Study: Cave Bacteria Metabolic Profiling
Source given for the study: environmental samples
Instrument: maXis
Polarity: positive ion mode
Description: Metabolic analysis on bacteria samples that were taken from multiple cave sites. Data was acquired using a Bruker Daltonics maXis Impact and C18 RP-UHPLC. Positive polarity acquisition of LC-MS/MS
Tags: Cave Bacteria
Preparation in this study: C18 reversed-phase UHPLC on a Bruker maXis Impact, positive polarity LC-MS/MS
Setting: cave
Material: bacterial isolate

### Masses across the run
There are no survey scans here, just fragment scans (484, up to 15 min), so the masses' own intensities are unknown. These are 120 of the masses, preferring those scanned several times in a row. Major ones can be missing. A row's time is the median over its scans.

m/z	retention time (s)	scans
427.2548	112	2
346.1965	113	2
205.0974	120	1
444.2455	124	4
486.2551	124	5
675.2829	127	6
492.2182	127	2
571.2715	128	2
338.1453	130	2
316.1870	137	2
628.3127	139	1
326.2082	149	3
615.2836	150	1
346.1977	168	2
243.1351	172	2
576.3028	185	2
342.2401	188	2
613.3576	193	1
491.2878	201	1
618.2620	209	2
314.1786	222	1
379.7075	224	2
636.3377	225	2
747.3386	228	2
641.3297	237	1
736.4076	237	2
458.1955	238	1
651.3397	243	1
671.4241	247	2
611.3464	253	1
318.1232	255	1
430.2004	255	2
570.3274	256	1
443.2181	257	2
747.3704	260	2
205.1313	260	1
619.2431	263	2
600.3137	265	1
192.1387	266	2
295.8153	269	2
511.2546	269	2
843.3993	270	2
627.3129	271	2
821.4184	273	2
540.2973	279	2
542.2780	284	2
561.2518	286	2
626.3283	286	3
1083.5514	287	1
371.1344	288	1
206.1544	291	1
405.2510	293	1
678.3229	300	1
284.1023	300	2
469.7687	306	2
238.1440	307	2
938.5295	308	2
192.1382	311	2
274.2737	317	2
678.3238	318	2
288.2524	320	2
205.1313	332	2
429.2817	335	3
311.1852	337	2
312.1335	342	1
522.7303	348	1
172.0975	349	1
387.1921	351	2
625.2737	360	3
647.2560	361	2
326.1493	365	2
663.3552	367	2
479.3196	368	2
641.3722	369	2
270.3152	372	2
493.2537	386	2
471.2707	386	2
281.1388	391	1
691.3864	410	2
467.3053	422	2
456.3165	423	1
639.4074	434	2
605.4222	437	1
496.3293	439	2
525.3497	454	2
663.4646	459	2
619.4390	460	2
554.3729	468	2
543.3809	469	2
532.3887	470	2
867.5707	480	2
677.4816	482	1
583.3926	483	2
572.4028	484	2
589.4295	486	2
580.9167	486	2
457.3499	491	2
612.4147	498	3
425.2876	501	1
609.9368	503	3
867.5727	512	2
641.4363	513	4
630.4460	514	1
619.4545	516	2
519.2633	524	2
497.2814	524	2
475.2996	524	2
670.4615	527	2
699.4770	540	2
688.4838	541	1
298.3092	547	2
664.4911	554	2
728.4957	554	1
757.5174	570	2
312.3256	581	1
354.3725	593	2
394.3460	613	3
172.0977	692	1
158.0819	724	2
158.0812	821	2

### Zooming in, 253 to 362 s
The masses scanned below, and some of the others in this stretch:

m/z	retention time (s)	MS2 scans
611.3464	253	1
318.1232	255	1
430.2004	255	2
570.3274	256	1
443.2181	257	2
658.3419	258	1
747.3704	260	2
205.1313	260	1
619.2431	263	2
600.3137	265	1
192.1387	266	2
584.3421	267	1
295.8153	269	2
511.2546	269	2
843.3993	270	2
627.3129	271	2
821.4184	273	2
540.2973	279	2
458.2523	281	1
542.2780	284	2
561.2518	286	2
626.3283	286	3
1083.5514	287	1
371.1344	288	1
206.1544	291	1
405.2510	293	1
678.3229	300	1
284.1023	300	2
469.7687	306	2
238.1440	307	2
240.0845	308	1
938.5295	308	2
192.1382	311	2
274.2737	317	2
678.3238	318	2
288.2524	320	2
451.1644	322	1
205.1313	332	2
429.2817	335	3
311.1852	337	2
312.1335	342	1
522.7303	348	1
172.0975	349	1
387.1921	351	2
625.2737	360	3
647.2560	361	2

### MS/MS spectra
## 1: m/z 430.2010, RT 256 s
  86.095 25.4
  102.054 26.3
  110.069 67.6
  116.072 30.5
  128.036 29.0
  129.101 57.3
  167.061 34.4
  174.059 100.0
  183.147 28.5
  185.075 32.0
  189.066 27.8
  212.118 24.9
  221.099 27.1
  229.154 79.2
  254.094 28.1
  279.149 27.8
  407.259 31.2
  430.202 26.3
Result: Tentative composition C19H32N3O6S+. Class: Carboxylic acids and derivatives. A better scan would help confirm this.
Peak formulas, by exact mass:
430.202 precursor
279.149 C18H19N2O+
229.154 C11H21N2O3+
221.099 C13H17OS+
212.118 C13H14N3+
189.066 C10H9N2O2+
183.147 C10H19N2O+
174.059 C7H12NO2S+
167.061 C11H7N2+
129.101 C6H13N2O+
128.036 C5H6NO3+
116.072 C5H10NO2+
102.054 C4H8NO2+
86.095 C5H12N+

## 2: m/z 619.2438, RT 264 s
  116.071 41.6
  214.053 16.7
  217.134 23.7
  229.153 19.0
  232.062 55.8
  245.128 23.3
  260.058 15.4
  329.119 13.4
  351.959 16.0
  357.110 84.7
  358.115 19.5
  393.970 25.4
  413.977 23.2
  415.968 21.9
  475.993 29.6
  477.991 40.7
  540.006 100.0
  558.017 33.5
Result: Ion C29H39N4O9S+, likely [M+H]+ of C29H38N4O9S; structure open.

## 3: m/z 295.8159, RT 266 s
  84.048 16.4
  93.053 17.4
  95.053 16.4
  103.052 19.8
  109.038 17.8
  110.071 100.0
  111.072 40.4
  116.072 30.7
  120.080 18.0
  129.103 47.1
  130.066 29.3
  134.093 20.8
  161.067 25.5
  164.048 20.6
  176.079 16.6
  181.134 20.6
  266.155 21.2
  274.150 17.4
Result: By mass alone: 93.053 C3H9O3+. No confident formula. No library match.

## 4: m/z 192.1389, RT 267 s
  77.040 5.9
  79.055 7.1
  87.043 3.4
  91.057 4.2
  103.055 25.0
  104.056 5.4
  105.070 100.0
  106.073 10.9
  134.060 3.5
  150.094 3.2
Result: The ion is C12H18NO+. A better scan would help confirm this.
Peak formulas, by exact mass:
105.070 C8H9+ loss of C4H9NO
103.055 C8H7+ loss of C4H11NO
79.055 C6H7+ loss of C6H11NO
77.040 C6H5+ loss of C6H13NO

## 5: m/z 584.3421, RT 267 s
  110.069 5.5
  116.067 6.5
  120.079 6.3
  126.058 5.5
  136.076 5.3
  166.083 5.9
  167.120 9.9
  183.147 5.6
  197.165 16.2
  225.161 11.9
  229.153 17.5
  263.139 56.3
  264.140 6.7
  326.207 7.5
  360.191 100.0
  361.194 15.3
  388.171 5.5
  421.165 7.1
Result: Ion C31H46N5O6+, likely [M+H]+ of C31H45N5O6; structure open. Class: Polypeptides.
Peak formulas, by exact mass:
263.139 C14H19N2O3+
229.153 C11H21N2O3+
225.161 C12H21N2O2+
197.165 C11H21N2O+
167.120 C9H15N2O+
166.083 C4H12N3O4+
136.076 C8H10NO+
120.079 C8H10N+

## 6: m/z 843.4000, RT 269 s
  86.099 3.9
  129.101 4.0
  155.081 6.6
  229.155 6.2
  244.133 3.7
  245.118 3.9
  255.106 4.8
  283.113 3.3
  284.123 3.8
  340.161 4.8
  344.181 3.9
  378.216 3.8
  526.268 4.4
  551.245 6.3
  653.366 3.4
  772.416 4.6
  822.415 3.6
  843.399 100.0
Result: Tentative composition C41H56N8NaO10+. Another ion of the same compound would help confirm this.
Peak formulas, by exact mass:
843.399 precursor
129.101 C6H13N2O+

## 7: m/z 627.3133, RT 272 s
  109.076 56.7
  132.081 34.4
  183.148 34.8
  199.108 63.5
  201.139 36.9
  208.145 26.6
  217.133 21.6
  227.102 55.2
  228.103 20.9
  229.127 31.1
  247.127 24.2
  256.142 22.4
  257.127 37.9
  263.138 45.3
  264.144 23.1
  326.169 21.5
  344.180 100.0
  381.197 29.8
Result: No confident formula. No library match.

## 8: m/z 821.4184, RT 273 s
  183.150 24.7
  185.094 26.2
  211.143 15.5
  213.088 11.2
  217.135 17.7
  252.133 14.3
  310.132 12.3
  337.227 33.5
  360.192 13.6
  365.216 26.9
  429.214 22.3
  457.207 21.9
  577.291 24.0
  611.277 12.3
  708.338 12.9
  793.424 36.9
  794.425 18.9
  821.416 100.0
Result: Ion C41H57N8O10+, likely [M+H]+ of C41H56N8O10; structure open.
Peak formulas, by exact mass:
821.416 precursor
793.424 C40H57N8O9+ loss of CO
217.135 C13H17N2O+
185.094 C8H13N2O3+
183.150 C10H19N2O+

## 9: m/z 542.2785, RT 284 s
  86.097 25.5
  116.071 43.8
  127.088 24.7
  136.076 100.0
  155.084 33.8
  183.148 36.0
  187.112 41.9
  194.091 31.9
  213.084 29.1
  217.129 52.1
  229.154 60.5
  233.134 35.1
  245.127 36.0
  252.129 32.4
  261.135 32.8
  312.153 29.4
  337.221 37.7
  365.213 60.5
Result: By mass alone: 116.071 C5H10NO2+, 86.097 C5H12N+. Possible markers: 86.097 (leucine or isoleucine immonium). No confident formula. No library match.

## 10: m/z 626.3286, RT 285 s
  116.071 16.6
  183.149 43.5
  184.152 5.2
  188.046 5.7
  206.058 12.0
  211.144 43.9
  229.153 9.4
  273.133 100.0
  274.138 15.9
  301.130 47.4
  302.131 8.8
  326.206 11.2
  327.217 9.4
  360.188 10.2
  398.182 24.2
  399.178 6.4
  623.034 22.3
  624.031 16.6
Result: Ion C31H44N7O7+, likely [M+H]+ of C31H43N7O7; structure open.
Peak formulas, by exact mass:
229.153 C11H21N2O3+
211.144 C11H19N2O2+
188.046 C9H6N3O2+
183.149 C10H19N2O+
116.071 C5H10NO2+

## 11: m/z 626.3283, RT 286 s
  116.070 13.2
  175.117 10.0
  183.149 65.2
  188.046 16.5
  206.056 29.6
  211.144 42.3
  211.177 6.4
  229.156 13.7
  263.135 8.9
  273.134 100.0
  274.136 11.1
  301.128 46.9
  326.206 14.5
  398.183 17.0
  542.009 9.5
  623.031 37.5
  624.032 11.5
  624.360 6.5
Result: Ion C31H44N7O7+, likely [M+H]+ of C31H43N7O7; structure open.
Peak formulas, by exact mass:
263.135 C9H19N4O5+
229.156 C11H21N2O3+
211.144 C11H19N2O2+
206.056 C9H8N3O3+
188.046 C9H6N3O2+
183.149 C10H19N2O+
116.070 C5H10NO2+

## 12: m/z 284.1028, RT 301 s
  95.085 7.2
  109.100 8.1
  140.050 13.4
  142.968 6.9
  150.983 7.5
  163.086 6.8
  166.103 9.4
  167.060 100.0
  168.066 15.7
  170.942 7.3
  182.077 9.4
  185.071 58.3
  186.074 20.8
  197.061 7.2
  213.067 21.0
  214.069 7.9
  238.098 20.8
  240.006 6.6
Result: [M+H]+ of C15H13N3O3; best candidate, uncertain: 2-(9H-pyrido[3,4-b]indole-3-carbonylamino)propanoic acid, CC(NC(=O)c1cc2c(cn1)[nH]c1ccccc12)C(=O)O. Class: Indoles and derivatives.
Structure candidates for C15H13N3O3 [M+H]+, most likely first:
0.51 2-(9H-pyrido[3,4-b]indole-3-carbonylamino)propanoic acid, CC(NC(=O)c1cc2c(cn1)[nH]c1ccccc12)C(=O)O
0.04 methyl 2-(9H-pyrido[3,4-b]indole-3-carbonylamino)acetate, COC(=O)CNC(=O)c1cc2c(cn1)[nH]c1ccccc12
0.45 something else
Peak formulas, by exact mass:
238.098 C14H12N3O+ loss of CH2O2
213.067 C12H9N2O2+ loss of C3H5NO
197.061 C13H9O2+ loss of C2H5N3O
185.071 C11H9N2O+ loss of C4H5NO2
167.060 C11H7N2+ loss of C4H7NO3
163.086 C9H11N2O+ loss of C6H3NO2
140.050 C10H6N+ loss of C5H8N2O3

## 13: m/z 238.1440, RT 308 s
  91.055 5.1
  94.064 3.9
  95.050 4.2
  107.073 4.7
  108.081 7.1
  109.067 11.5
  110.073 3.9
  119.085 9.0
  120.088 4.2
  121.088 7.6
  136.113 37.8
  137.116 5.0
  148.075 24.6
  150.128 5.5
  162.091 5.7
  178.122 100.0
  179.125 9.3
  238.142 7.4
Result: Ion C13H20NO3+, likely [M+H]+ of C13H19NO3; structure open.
Peak formulas, by exact mass:
238.142 precursor
178.122 C11H16NO+ loss of C2H4O2
162.091 C10H12NO+ loss of C3H8O2
150.128 C10H16N+ loss of C3H4O3
148.075 C9H10NO+ loss of C4H10O2
136.113 C9H14N+ loss of C4H6O3
121.088 C5H13O3+ loss of C8H7N
119.085 C9H11+ loss of C4H9NO3
108.081 C7H10N+ loss of C6H10O3
95.050 C6H7O+ loss of C7H13NO2
91.055 C7H7+ loss of C6H13NO3

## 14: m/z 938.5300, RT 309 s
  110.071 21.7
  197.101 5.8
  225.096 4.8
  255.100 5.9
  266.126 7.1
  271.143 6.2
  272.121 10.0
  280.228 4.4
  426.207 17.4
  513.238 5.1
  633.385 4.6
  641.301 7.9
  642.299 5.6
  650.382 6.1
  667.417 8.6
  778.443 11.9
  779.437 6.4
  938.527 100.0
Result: Ion C42H72N11O13+, likely [M+H]+ of C42H71N11O13; structure open. Class: Polypeptides.
Structure candidates for C42H71N11O13 [M+H]+, most likely first:
0.10 CCCCCCCCCCCCCC(=O)NC(CO)C(=O)NCC(=O)NC(C)C(=O)NC(CO)C(=O)NC(Cc1cnc[nH]1)C(=O)NC(CCC(N)=O)C(=O)NC(CCC(N)=O)C(=O)OC (in silico)
0.90 something else
Peak formulas, by exact mass:
938.527 precursor
280.228 C17H30NO2+
110.071 C5H8N3+

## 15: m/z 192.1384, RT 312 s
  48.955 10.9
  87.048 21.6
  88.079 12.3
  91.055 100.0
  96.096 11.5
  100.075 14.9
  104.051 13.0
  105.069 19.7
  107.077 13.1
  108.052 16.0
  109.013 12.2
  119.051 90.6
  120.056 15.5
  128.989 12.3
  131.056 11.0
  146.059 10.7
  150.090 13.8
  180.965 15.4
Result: Tentatively DEET, CCN(CC)C(=O)c1cccc(C)c1 or a related isomer (C12H17NO, [M+H]+).
Structure candidates for C12H17NO [M+H]+, most likely first:
0.44 DEET, CCN(CC)C(=O)c1cccc(C)c1
0.56 something else
Peak formulas, by exact mass:
150.090 C9H12NO+ loss of C3H6
119.051 C8H7O+ loss of C4H11N
105.069 C8H9+ loss of C4H9NO
104.051 C7H6N+ loss of C5H12O
100.075 C5H10NO+ loss of C7H8
91.055 C7H7+ loss of C5H11NO

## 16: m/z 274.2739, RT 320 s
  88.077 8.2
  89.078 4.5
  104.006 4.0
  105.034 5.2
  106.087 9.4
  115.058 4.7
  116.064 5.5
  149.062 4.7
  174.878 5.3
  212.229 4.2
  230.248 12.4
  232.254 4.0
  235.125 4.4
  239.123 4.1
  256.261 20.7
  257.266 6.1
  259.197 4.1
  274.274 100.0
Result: Tentative composition C16H36NO2+.

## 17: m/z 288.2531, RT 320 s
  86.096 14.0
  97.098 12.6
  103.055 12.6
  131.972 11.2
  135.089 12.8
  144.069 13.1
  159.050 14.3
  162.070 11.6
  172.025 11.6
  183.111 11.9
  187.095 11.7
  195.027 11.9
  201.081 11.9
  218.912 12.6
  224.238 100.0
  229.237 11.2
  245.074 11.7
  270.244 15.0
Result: Tentative composition C16H34NO3+. Much of the strong signal is not assigned to this ion.

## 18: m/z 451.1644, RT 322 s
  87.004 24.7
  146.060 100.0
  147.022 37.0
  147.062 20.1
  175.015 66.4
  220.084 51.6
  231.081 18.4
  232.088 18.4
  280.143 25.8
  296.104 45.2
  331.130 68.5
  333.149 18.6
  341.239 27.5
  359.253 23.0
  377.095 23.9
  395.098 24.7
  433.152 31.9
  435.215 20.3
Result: Best formula C18H20F2N8O4 as [M+H]+; not identified further.
Peak formulas, by exact mass:
433.152 C18H19F2N8O3+ loss of H2O
395.098 C14H13F2N8O4+ loss of C4H8
377.095 C14H11F2N8O3+ loss of C4H10O
87.004 C4HF2+

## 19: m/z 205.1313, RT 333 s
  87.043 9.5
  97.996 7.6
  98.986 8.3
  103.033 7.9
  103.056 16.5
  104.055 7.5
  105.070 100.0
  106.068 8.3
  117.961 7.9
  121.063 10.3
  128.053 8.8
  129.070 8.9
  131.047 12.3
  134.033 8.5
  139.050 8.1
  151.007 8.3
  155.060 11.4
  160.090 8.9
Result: Ranked ion formulas (unconfirmed): C12H17N2O+, score 0.12. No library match.

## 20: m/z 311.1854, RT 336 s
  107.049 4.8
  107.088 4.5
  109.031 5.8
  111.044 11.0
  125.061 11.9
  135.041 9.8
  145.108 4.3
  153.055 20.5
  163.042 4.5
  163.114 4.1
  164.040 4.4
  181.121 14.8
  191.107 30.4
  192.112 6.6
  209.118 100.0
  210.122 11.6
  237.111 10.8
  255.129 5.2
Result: Ion C17H27O5+, likely [M+H]+ of C17H26O5; structure open.
Peak formulas, by exact mass:
237.111 C13H17O4+ loss of C4H10O
209.118 C12H17O3+ loss of C5H10O2
191.107 C12H15O2+ loss of C5H12O3
181.121 C11H17O2+ loss of C6H10O3
163.114 C11H15O+ loss of C6H12O4
153.055 C8H9O3+ loss of C9H18O2
125.061 C7H9O2+ loss of C10H18O3
111.044 C6H7O2+
107.049 C7H7O+

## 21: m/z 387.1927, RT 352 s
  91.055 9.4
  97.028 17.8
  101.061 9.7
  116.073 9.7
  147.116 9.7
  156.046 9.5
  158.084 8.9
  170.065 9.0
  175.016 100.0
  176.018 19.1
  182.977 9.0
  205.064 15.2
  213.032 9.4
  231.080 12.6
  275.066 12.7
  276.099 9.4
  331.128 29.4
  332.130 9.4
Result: Ion C21H27N2O5+, likely [M+H]+ of C21H26N2O5; structure open. A better scan would help confirm this.
Peak formulas, by exact mass:
331.128 C17H19N2O5+ loss of C4H8
275.066 C13H11N2O5+ loss of C8H16
205.064 C15H9O+
156.046 C10H6NO+
147.116 C11H15+
101.061 C5H9O2+
97.028 C5H5O2+
91.055 C7H7+

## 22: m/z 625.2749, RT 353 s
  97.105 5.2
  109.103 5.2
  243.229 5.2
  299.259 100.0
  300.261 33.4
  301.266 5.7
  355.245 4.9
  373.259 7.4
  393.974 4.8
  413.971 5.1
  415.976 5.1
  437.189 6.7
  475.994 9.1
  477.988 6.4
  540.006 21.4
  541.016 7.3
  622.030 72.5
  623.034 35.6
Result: Ion C24H51O14P2+, likely [M+H]+ of C24H50O14P2; structure open. Class: Glycerophospholipids.
Peak formulas, by exact mass:
373.259 C20H37O6+
355.245 C20H35O5+
299.259 C18H35O3+

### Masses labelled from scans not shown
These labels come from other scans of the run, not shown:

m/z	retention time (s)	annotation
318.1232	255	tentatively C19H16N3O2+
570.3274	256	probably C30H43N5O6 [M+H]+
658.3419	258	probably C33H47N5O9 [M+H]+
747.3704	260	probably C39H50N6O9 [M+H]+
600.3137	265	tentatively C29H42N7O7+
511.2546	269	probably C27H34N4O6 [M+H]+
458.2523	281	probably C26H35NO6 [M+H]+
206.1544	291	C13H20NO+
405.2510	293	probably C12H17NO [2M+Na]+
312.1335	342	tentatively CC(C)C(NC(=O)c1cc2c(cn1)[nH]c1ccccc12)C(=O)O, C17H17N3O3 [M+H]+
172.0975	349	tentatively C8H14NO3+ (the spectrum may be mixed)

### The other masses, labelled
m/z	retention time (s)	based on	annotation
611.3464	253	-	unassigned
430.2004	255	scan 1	tentatively C19H32N3O6S+
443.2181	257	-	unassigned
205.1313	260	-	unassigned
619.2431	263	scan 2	probably C29H38N4O9S [M+H]+
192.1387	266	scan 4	probably C12H18NO+
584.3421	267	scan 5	probably C31H45N5O6 [M+H]+
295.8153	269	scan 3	unassigned
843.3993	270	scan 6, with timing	probably [M+Na]+ of the molecule that gives 821.4184 (C41H56N8O10)
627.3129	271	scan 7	unassigned
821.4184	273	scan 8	probably C41H56N8O10 [M+H]+
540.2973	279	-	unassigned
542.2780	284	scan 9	unassigned
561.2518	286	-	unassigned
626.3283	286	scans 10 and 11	probably C31H43N7O7 [M+H]+
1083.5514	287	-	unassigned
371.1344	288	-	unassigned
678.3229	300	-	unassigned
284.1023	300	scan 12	tentatively 2-(9H-pyrido[3,4-b]indole-3-carbonylamino)propanoic acid, C15H13N3O3 [M+H]+
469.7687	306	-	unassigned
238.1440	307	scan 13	probably C13H19NO3 [M+H]+
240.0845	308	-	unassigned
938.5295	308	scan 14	probably C42H71N11O13 [M+H]+
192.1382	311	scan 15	tentatively DEET or an isomer, C12H17NO [M+H]+
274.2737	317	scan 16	tentatively C16H36NO2+
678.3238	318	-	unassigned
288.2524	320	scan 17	tentatively C16H34NO3+ (the spectrum may be mixed)
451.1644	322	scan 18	probably C18H20F2N8O4 [M+H]+
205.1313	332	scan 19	unassigned
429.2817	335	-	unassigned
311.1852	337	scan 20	probably C17H26O5 [M+H]+
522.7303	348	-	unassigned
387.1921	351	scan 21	probably C21H26N2O5 [M+H]+
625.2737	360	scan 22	probably C24H50O14P2 [M+H]+
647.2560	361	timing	probably [M+Na]+ of the molecule that gives 625.2737 (C24H50O14P2)

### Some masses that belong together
- At 273 s, 2 masses probably come from one molecule, C41H56N8O10: 821.4184 [M+H]+ and 843.3993 [M+Na]+.
- At 360 s, 2 masses probably come from one molecule, C24H50O14P2: 625.2737 [M+H]+ and 647.2560 [M+Na]+.